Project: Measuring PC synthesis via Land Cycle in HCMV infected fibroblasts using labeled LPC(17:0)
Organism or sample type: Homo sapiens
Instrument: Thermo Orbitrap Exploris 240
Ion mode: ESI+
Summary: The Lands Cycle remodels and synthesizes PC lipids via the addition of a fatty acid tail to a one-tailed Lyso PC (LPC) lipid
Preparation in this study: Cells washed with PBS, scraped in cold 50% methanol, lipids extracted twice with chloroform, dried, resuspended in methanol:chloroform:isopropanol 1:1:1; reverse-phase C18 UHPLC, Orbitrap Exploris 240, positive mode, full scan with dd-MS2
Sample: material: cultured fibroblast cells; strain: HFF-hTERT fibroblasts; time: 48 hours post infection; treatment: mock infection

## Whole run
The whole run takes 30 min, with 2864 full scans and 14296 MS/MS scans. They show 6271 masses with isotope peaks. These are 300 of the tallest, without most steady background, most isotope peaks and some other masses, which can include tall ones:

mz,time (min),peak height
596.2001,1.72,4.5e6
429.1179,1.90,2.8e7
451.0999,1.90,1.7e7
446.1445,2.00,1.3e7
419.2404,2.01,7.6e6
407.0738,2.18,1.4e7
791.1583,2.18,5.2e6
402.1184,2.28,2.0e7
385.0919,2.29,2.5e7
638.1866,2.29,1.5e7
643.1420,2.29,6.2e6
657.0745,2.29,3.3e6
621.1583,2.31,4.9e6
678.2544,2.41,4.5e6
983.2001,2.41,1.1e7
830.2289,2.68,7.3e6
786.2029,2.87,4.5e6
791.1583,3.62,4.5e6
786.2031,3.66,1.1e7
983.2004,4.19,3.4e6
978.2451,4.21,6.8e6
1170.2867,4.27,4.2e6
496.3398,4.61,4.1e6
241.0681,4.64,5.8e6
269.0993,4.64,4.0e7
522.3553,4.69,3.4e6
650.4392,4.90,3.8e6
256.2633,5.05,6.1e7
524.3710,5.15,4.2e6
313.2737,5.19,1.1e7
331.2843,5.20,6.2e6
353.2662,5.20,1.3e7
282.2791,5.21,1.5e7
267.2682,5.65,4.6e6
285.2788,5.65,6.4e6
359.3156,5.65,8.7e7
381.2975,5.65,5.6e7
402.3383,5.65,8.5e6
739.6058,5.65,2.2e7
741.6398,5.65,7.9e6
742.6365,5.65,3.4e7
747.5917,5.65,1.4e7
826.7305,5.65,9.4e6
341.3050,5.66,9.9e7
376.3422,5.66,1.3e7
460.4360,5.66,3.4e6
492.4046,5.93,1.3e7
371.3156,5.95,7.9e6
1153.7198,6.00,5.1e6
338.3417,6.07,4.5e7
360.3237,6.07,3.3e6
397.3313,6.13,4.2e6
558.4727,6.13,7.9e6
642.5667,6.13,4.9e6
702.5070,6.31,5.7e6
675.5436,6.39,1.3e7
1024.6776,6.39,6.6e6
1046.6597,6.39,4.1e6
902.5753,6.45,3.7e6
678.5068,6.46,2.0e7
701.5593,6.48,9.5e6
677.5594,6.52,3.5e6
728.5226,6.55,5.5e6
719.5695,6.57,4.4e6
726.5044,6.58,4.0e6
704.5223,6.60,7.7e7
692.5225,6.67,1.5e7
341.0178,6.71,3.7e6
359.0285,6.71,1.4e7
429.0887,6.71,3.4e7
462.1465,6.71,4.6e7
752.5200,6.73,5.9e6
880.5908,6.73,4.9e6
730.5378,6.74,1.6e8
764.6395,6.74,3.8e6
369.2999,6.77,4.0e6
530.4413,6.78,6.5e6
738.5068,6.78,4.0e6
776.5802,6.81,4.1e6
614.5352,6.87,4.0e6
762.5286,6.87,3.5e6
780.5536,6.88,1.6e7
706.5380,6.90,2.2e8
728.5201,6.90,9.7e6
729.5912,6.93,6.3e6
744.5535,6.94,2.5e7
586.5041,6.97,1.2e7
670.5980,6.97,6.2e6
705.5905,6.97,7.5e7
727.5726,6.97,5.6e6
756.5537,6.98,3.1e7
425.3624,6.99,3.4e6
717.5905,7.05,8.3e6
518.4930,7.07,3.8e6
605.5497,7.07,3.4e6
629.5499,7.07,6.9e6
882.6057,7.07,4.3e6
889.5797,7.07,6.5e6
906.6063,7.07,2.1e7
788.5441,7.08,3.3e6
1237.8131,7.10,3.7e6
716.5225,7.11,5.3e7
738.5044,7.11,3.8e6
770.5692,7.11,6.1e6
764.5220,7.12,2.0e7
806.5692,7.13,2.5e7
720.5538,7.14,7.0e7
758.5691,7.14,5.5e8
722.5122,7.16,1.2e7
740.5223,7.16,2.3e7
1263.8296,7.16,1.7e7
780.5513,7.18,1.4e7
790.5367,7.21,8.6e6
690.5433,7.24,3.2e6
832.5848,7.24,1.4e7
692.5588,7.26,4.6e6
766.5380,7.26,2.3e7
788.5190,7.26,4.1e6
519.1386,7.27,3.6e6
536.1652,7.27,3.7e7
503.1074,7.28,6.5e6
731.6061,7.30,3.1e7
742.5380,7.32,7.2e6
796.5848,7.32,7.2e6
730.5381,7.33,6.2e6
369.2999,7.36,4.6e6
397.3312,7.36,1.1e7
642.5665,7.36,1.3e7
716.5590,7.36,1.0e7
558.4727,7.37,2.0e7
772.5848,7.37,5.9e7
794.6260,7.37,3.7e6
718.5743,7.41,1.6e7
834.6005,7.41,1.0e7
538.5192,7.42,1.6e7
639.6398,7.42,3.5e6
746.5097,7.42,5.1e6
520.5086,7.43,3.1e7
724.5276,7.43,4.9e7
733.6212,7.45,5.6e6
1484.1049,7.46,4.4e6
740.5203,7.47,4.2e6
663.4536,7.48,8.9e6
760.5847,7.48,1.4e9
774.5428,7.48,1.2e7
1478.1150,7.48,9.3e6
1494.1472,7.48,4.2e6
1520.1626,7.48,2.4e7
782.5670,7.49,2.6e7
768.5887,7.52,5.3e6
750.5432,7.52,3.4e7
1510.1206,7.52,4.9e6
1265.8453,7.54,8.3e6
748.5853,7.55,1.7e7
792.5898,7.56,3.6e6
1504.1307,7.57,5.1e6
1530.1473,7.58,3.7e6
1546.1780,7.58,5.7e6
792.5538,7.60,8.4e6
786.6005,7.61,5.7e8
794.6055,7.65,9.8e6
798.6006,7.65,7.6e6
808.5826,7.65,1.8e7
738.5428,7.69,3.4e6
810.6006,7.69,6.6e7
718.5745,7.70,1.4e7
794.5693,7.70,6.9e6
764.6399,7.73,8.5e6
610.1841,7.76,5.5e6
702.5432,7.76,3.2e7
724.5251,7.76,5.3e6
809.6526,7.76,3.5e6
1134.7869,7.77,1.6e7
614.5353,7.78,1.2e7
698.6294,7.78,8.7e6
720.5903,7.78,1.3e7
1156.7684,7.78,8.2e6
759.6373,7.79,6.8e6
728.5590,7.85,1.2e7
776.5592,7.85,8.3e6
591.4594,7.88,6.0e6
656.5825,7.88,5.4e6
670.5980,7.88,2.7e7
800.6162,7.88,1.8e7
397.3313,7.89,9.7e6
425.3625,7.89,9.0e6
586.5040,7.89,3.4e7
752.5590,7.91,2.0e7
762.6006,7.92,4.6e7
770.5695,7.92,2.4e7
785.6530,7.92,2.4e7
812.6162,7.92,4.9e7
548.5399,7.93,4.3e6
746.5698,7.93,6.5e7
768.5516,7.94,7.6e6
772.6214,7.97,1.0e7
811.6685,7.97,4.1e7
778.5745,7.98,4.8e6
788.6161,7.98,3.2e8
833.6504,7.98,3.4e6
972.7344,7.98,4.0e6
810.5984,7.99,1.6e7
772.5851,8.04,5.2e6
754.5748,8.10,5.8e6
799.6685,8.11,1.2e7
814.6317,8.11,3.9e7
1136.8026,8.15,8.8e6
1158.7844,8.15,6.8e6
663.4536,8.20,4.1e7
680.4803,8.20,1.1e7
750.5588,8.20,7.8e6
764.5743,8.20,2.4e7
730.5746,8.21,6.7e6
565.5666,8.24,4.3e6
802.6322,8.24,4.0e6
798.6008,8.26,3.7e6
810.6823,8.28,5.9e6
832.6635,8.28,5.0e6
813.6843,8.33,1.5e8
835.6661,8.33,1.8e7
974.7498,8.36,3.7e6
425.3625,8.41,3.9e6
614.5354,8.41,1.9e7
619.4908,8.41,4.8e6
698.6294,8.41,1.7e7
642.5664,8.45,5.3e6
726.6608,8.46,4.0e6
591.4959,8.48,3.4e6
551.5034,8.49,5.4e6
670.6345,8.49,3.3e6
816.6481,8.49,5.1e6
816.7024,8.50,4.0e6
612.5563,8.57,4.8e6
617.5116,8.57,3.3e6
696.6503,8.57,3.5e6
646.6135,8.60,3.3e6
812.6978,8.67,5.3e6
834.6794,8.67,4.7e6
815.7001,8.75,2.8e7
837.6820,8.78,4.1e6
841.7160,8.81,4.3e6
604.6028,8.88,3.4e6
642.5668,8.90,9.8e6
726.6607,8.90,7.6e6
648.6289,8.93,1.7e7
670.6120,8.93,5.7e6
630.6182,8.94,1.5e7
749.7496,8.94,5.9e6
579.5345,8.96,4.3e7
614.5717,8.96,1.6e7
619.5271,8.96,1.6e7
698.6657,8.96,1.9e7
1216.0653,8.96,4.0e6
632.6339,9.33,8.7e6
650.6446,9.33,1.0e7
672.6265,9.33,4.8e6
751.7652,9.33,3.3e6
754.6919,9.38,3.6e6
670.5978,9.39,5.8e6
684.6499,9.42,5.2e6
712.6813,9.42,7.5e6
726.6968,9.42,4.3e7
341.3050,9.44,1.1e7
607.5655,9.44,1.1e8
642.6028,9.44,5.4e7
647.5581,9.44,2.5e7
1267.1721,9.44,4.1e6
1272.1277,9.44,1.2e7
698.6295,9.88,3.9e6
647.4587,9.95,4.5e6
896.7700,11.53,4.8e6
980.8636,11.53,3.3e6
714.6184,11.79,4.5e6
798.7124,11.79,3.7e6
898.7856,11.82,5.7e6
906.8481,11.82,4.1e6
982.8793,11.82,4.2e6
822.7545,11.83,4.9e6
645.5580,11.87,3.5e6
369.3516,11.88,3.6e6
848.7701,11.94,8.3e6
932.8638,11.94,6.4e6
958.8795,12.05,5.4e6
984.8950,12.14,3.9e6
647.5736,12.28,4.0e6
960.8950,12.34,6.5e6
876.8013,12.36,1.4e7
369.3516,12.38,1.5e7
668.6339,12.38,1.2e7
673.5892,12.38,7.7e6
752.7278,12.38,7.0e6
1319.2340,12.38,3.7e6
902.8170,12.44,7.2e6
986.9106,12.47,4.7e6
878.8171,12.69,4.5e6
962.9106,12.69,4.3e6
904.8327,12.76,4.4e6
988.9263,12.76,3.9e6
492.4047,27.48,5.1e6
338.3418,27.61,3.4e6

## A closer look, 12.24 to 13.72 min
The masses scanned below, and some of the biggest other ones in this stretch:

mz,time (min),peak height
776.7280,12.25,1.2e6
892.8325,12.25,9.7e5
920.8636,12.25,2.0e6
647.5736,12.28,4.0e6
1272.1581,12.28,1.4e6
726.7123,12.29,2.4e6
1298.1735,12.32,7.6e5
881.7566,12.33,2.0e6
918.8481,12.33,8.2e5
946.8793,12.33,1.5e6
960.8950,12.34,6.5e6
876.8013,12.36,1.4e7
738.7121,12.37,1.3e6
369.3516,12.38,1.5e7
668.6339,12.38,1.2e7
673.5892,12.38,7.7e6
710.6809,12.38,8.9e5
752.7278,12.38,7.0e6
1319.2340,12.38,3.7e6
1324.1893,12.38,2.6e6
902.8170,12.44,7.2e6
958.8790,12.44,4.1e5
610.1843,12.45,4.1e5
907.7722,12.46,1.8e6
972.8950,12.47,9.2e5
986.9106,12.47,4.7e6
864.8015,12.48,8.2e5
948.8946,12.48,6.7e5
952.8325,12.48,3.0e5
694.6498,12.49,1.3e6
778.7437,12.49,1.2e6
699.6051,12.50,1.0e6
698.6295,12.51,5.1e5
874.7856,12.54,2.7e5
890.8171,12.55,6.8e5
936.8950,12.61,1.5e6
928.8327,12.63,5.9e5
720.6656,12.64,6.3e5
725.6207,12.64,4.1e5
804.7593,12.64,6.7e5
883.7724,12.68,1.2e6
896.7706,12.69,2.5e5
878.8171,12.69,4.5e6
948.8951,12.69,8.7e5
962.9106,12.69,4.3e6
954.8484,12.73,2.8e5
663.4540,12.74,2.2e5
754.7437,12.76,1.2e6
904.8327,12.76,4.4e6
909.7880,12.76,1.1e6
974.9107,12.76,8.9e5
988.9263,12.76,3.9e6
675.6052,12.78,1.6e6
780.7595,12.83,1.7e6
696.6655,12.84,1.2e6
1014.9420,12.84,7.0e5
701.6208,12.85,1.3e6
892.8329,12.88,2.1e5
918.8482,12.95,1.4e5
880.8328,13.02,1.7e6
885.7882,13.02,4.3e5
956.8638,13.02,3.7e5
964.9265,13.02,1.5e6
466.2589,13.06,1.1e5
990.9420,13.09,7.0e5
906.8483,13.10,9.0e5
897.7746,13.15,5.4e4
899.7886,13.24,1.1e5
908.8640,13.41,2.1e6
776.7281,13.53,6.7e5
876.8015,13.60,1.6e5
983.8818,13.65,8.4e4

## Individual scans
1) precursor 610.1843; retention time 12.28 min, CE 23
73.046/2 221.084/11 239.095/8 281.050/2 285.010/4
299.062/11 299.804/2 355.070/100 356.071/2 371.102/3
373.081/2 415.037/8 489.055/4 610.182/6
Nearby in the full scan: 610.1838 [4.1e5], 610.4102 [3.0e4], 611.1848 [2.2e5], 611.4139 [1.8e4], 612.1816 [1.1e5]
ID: Likely siloxane background ion.

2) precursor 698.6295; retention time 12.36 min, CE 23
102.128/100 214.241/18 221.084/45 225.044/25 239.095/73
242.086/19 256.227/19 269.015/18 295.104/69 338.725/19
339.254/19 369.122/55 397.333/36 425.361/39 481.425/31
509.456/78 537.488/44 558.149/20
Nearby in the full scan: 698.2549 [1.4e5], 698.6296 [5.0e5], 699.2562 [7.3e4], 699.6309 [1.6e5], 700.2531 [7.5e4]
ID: The ion is C42H84NO6+.

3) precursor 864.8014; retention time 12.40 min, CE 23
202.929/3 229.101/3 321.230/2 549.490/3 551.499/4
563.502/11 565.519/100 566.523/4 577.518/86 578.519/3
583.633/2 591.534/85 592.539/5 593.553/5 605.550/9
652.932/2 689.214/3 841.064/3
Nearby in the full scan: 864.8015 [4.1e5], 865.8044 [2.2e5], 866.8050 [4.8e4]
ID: triacylglycerol; TG 51:1; C54H102O6; [M+NH4]+.
Peak assignments:
563.502 C36H67O4+
565.519 C36H69O4+
577.518 C37H69O4+
591.534 C38H71O4+
605.550 C39H73O4+

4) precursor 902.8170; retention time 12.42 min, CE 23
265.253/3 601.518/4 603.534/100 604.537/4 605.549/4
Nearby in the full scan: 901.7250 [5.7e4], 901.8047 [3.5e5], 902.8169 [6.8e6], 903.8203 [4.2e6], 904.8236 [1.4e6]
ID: Level 3: TG 54:3 | C57H104O6 | [M+NH4]+. Only the total of carbons and double bonds is known.
Peak assignments:
603.534 C39H71O4+

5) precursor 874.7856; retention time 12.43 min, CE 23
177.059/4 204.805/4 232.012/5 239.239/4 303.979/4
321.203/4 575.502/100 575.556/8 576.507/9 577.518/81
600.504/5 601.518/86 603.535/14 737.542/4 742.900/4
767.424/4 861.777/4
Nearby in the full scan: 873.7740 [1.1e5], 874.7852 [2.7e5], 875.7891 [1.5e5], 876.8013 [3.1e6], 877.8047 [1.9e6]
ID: Level 3: TG 52:3 | C55H100O6 | [M+NH4]+.
Peak assignments:
575.502 C37H67O4+
577.518 C37H69O4+
601.518 C39H69O4+
603.535 C39H71O4+

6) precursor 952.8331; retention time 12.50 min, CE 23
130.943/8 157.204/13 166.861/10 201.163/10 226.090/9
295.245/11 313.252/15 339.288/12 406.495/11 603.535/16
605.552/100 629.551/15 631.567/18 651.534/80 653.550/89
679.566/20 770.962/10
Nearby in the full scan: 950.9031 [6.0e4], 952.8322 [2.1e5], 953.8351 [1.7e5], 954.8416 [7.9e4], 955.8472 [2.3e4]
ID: Lipid: TG 58:6 (C61H106O6, [M+NH4]+). Only the total of carbons and double bonds is known.
Peak assignments:
201.163 C15H21+
313.252 C22H33O+
603.535 C39H71O4+
605.552 C39H73O4+
629.551 C41H73O4+
631.567 C41H75O4+
651.534 C43H71O4+
653.550 C43H73O4+
679.566 C45H75O4+

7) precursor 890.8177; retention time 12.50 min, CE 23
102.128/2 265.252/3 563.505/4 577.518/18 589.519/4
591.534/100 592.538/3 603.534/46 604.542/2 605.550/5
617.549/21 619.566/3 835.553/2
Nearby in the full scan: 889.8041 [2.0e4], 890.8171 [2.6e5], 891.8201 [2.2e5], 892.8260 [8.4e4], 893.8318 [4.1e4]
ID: Level 3: TG 53:2 | C56H104O6 | [M+NH4]+. Only the total of carbons and double bonds is known.
Peak assignments:
563.505 C36H67O4+
577.518 C37H69O4+
591.534 C38H71O4+
603.534 C39H71O4+
605.550 C39H73O4+
617.549 C40H73O4+

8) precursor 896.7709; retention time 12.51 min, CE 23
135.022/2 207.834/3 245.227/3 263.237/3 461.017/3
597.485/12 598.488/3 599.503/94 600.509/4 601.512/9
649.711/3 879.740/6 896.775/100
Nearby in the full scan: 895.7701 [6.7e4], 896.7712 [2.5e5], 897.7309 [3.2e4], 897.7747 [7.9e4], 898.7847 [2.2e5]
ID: triacylglycerol; TG 54:6; C57H98O6; [M+NH4]+. Only the total of carbons and double bonds is known.
Peak assignments:
599.503 C39H67O4+
896.775 C57H102NO6+ precursor

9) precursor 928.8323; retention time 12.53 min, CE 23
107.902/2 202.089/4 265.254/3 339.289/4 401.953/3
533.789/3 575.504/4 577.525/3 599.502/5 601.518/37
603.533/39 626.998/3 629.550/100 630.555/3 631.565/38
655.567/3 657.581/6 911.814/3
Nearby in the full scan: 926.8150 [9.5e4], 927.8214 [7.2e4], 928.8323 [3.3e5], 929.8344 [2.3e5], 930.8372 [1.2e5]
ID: [M+NH4]+ of TG 56:4, C59H106O6 (rule-based lipid annotation).
Peak assignments:
339.289 C21H39O3+
575.504 C37H67O4+
599.502 C39H67O4+
601.518 C39H69O4+
603.533 C39H71O4+
629.550 C41H73O4+
631.565 C41H75O4+
657.581 C43H77O4+

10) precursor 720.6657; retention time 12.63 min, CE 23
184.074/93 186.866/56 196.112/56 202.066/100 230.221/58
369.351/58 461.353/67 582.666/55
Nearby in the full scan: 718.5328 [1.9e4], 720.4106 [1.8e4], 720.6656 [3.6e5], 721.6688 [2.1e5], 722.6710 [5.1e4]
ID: Precursor ion composition C49H86NO2+; no structure assigned.
Peak assignments:
196.112 C14H14N+
369.351 C27H45+

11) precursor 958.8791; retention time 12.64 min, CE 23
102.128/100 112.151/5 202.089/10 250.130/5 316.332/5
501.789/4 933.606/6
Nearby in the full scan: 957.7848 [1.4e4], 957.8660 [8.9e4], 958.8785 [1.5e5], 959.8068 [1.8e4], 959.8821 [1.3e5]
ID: Ion formula probably C61H116NO6+. Class: Glycerolipids.

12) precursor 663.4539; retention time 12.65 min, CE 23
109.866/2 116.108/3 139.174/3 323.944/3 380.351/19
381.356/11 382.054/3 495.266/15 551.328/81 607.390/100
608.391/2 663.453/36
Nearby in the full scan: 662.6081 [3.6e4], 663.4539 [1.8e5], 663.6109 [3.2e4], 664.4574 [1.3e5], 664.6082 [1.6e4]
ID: Likely Tris(2,4-di-tert-butylphenyl)phosphate, CC(C)(C)c1ccc(OP(=O)(Oc2ccc(C(C)(C)C)cc2C(C)(C)C)Oc2ccc(C(C)(C)C)cc2C(C)(C)C)c(C(C)(C)C)c1 (C42H63O4P, [M+H]+). Class: Organic phosphoric acids and derivatives.
Peak assignments:
495.266 C30H40O4P+
551.328 C34H48O4P+
607.390 C38H56O4P+ (loss of C4H8)
663.453 C42H64O4P+ precursor
Chance of each structure for C42H63O4P [M+H]+:
Tris(2,4-di-tert-butylphenyl)phosphate, CC(C)(C)c1ccc(OP(=O)(Oc2ccc(C(C)(C)C)cc2C(C)(C)C)Oc2ccc(C(C)(C)C)cc2C(C)(C)C)c(C(C)(C)C)c1 78%
not listed 22%

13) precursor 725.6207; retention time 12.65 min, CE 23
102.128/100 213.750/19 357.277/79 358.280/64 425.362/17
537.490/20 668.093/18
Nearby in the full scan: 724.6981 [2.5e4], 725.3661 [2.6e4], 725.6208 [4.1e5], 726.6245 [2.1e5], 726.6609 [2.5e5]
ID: The ion is C49H82NaO2+. This scan alone may not settle the call. Much of the strong signal is not assigned to this ion.

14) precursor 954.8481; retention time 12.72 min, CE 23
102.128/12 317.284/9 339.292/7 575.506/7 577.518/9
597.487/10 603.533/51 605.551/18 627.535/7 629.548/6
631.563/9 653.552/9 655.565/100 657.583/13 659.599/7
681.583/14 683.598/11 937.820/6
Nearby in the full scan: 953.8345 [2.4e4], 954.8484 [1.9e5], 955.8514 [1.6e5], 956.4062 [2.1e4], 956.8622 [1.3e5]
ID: The ion is C61H112NO6+. Class: Glycerolipids.
Peak assignments:
317.284 C22H37O+
577.518 C37H69O4+
597.487 C39H65O4+
603.533 C39H71O4+
605.551 C39H73O4+
627.535 C41H71O4+
653.552 C43H73O4+
655.565 C43H75O4+
657.583 C43H77O4+
681.583 C45H77O4+
683.598 C45H79O4+
937.820 C61H109O6+ (loss of NH3)

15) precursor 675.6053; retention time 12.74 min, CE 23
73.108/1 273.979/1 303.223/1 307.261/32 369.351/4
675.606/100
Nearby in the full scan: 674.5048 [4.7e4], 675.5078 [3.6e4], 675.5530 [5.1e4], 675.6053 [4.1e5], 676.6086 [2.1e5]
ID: Ion formula probably C45H80NaO2+.
Peak assignments:
307.261 C18H36NaO2+
369.351 C27H45+
675.606 C45H80NaO2+ precursor

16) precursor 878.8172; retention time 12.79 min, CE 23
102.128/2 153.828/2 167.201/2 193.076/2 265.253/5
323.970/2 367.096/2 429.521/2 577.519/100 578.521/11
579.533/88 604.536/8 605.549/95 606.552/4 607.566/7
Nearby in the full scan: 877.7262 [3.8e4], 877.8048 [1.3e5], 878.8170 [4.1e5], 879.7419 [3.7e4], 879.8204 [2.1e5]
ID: triacylglycerol; TG 52:1; C55H104O6; [M+NH4]+. Only the total of carbons and double bonds is known.
Peak assignments:
265.253 C18H33O+
577.519 C37H69O4+
579.533 C37H71O4+
605.549 C39H73O4+
607.566 C39H75O4+

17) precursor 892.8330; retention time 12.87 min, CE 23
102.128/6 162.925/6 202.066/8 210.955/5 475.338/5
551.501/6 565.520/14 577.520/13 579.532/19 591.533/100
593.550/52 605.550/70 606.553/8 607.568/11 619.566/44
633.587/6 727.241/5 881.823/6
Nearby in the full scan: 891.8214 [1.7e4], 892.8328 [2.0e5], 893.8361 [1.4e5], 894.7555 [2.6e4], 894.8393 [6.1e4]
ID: Lipid: TG 53:1 (C56H106O6, [M+NH4]+).
Peak assignments:
102.128 C6H16N+
565.520 C36H69O4+
577.520 C37H69O4+
591.533 C38H71O4+
593.550 C38H73O4+
605.550 C39H73O4+
619.566 C40H75O4+

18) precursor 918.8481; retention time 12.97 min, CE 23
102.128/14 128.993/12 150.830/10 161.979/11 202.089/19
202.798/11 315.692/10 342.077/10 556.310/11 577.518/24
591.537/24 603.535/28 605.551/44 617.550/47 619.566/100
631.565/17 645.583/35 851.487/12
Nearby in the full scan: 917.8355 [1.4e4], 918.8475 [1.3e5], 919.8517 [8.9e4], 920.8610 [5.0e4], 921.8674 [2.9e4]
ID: The ion is C58H112NO6+. Class: Glycerolipids.
Peak assignments:
577.518 C37H69O4+
603.535 C39H71O4+
605.551 C39H73O4+
617.550 C40H73O4+
619.566 C40H75O4+
631.565 C41H75O4+

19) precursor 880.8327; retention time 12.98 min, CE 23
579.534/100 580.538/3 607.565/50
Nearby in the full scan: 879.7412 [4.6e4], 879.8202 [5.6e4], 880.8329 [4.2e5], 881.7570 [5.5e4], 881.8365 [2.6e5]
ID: Lipid: TG 52:0 (C55H106O6, [M+NH4]+). Sum composition; the individual chains are not resolved.
Peak assignments:
579.534 C37H71O4+
607.565 C39H75O4+

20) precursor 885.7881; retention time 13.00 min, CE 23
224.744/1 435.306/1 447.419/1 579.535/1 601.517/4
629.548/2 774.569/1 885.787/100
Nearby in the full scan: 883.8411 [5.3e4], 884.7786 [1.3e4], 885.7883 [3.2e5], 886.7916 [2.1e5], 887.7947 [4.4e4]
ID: Appears at about the same time as scan 19, and together they fit one molecule, C55H106O6, as [M+NH4]+ there and [M+Na]+ here. So this ion is probably C55H106NaO6+.
Peak assignments:
447.419 C30H55O2+
579.535 C37H71O4+
601.517 C37H70NaO4+
629.548 C39H74NaO4+
885.787 C55H106NaO6+ precursor

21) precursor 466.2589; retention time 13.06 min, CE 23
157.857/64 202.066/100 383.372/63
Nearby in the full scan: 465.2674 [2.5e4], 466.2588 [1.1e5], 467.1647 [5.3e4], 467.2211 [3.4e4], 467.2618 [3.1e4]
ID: Ion formula probably C28H36NO5+.

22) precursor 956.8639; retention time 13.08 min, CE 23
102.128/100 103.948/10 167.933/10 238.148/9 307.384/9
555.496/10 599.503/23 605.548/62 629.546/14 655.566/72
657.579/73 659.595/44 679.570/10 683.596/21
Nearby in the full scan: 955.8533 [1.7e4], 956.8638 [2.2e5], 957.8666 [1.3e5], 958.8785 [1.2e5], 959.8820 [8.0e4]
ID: The ion is C61H114NO6+. Class: Glycerolipids.
Peak assignments:
599.503 C39H67O4+
655.566 C43H75O4+
683.596 C45H79O4+

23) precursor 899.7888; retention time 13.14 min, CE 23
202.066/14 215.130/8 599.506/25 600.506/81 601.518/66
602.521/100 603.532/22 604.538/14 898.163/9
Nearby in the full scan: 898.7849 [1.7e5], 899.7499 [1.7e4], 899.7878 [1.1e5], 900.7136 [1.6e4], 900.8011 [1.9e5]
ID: The ion is C57H104NO6+. The selected precursor is its M+1 isotope peak.

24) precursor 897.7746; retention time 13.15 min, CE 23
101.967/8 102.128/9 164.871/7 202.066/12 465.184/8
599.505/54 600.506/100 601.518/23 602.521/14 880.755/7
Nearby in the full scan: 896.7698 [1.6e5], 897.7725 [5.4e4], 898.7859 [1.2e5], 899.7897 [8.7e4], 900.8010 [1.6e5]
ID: The ion is C57H102NO6+. The selected precursor is its M+1 isotope peak.

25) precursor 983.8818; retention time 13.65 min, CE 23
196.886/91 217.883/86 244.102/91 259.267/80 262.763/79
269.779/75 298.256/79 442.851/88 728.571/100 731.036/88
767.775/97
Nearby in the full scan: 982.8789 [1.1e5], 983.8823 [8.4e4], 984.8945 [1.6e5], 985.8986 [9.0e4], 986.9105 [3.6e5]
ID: Ion formula probably C63H116NO6+. The selected precursor is its M+1 isotope peak.

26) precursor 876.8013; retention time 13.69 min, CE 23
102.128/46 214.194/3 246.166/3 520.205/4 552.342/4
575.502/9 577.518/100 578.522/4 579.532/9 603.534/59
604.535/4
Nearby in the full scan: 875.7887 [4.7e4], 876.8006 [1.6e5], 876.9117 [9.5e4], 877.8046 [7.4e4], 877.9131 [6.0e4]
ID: The ion is C55H106NO6+. Class: Glycerolipids.
Peak assignments:
575.502 C37H67O4+
577.518 C37H69O4+
603.534 C39H71O4+

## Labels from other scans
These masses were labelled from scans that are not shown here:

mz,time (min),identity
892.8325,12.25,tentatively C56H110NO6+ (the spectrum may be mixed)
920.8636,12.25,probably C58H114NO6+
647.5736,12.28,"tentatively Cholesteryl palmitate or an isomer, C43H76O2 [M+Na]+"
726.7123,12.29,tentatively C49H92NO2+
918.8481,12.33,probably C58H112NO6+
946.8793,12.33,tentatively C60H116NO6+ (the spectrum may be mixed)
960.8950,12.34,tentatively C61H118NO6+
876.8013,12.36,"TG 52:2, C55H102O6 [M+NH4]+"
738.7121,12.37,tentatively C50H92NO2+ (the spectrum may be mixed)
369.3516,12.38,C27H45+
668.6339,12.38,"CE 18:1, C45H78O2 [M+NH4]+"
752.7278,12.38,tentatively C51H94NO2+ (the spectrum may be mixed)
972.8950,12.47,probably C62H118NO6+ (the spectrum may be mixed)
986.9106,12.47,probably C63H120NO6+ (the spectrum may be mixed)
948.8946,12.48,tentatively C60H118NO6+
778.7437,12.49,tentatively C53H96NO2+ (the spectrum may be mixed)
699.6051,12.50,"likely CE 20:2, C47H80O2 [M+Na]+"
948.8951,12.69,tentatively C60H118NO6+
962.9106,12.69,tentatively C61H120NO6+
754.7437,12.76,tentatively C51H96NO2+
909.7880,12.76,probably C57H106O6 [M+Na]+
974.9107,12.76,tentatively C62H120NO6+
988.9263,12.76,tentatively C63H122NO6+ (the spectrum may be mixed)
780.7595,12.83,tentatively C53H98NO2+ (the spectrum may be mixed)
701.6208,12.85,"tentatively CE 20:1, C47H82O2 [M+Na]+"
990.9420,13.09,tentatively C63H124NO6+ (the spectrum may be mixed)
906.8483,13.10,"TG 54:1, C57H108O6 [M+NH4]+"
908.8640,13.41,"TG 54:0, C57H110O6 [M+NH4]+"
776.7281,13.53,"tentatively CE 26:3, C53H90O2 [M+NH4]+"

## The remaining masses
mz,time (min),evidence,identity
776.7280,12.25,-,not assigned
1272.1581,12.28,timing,probably [2M+Na]+ of the molecule that gives 647.5736 (tentatively Cholesteryl palmitate or an isomer)
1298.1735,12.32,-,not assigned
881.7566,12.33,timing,probably [M+Na]+ of the molecule that gives 876.8013 (TG 52:2)
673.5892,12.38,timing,probably [M+Na]+ of the molecule that gives 668.6339 (CE 18:1)
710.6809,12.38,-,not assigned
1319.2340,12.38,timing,probably [2M+NH4]+ of the molecule that gives 668.6339 (CE 18:1)
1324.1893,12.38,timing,probably [2M+Na]+ of the molecule that gives 668.6339 (CE 18:1)
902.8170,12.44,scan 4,"TG 54:3, C57H104O6 [M+NH4]+"
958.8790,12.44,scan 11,tentatively C61H116NO6+
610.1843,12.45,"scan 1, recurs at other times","probably a siloxane background ion (perhaps background, or a peak's tail)"
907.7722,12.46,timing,probably [M+Na]+ of the molecule that gives 902.8170 (TG 54:3)
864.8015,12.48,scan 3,"TG 51:1, C54H102O6 [M+NH4]+"
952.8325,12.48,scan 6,"TG 58:6, C61H106O6 [M+NH4]+"
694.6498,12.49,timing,probably [M+NH4]+ of the molecule that gives 699.6051 (likely CE 20:2)
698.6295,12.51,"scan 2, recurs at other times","probably C42H84NO6+ (perhaps background, or a peak's tail)"
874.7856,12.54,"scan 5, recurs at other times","TG 52:3, C55H100O6 [M+NH4]+ (perhaps background, or a peak's tail)"
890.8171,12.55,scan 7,"TG 53:2, C56H104O6 [M+NH4]+"
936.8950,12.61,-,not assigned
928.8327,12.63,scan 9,"TG 56:4, C59H106O6 [M+NH4]+"
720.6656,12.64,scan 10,C49H86NO2+
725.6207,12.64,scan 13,probably C49H82NaO2+ (the spectrum may be mixed)
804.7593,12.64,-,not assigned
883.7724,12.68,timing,probably [M+Na]+ of the molecule that gives 878.8171 (TG 52:1)
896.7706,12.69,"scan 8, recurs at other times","TG 54:6, C57H98O6 [M+NH4]+ (perhaps background, or a peak's tail)"
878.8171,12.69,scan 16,"TG 52:1, C55H104O6 [M+NH4]+"
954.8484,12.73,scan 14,C61H112NO6+
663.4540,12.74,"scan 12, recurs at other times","likely Tris(2,4-di-tert-butylphenyl)phosphate, C42H63O4P [M+H]+, usually a lab contaminant (perhaps background, or a peak's tail)"
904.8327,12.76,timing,probably [M+NH4]+ of the molecule that gives 909.7880 (C57H106O6)
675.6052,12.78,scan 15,tentatively C45H80NaO2+
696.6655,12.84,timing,probably [M+NH4]+ of the molecule that gives 701.6208 (tentatively CE 20:1)
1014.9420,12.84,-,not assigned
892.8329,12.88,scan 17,"TG 53:1, C56H106O6 [M+NH4]+"
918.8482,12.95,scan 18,C58H112NO6+
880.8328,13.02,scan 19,"TG 52:0, C55H106O6 [M+NH4]+"
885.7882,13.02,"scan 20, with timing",probably [M+Na]+ of the molecule that gives 880.8328 (TG 52:0)
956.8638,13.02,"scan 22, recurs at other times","C61H114NO6+ (perhaps background, or a peak's tail)"
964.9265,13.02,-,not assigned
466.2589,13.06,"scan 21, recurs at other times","tentatively C28H36NO5+ (perhaps background, or a peak's tail)"
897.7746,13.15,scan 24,perhaps an isotope peak of C57H102NO6+
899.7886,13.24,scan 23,perhaps an isotope peak of C57H104NO6+
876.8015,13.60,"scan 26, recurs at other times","C55H106NO6+ (perhaps background, or a peak's tail)"
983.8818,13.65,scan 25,perhaps an isotope peak of C63H116NO6+

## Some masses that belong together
- At 12.28 min, 2 masses probably come from one molecule, tentatively Cholesteryl palmitate or an isomer (C43H76O2): 647.5736 [M+Na]+ and 1272.1581 [2M+Na]+.
- At 12.36 min, 2 masses probably come from one molecule, TG 52:2 (C55H102O6): 876.8013 [M+NH4]+ and 881.7566 [M+Na]+.
- At 12.38 min, 4 masses probably come from one molecule, CE 18:1 (C45H78O2): 668.6339 [M+NH4]+, 673.5892 [M+Na]+, 1324.1893 [2M+Na]+ and 1319.2340 [2M+NH4]+.
- At 12.44 min, 2 masses probably come from one molecule, TG 54:3 (C57H104O6): 902.8170 [M+NH4]+ and 907.7722 [M+Na]+.
- At 12.50 min, 2 masses probably come from one molecule, likely CE 20:2 (C47H80O2): 699.6051 [M+Na]+ and 694.6498 [M+NH4]+.
- At 12.69 min, 2 masses probably come from one molecule, TG 52:1 (C55H104O6): 878.8171 [M+NH4]+ and 883.7724 [M+Na]+.
- At 12.76 min, 2 masses probably come from one molecule, C57H106O6: 909.7880 [M+Na]+ and 904.8327 [M+NH4]+.
- At 12.85 min, 2 masses probably come from one molecule, tentatively CE 20:1 (C47H82O2): 701.6208 [M+Na]+ and 696.6655 [M+NH4]+.
- At 13.02 min, 2 masses probably come from one molecule, TG 52:0 (C55H106O6): 880.8328 [M+NH4]+ and 885.7882 [M+Na]+.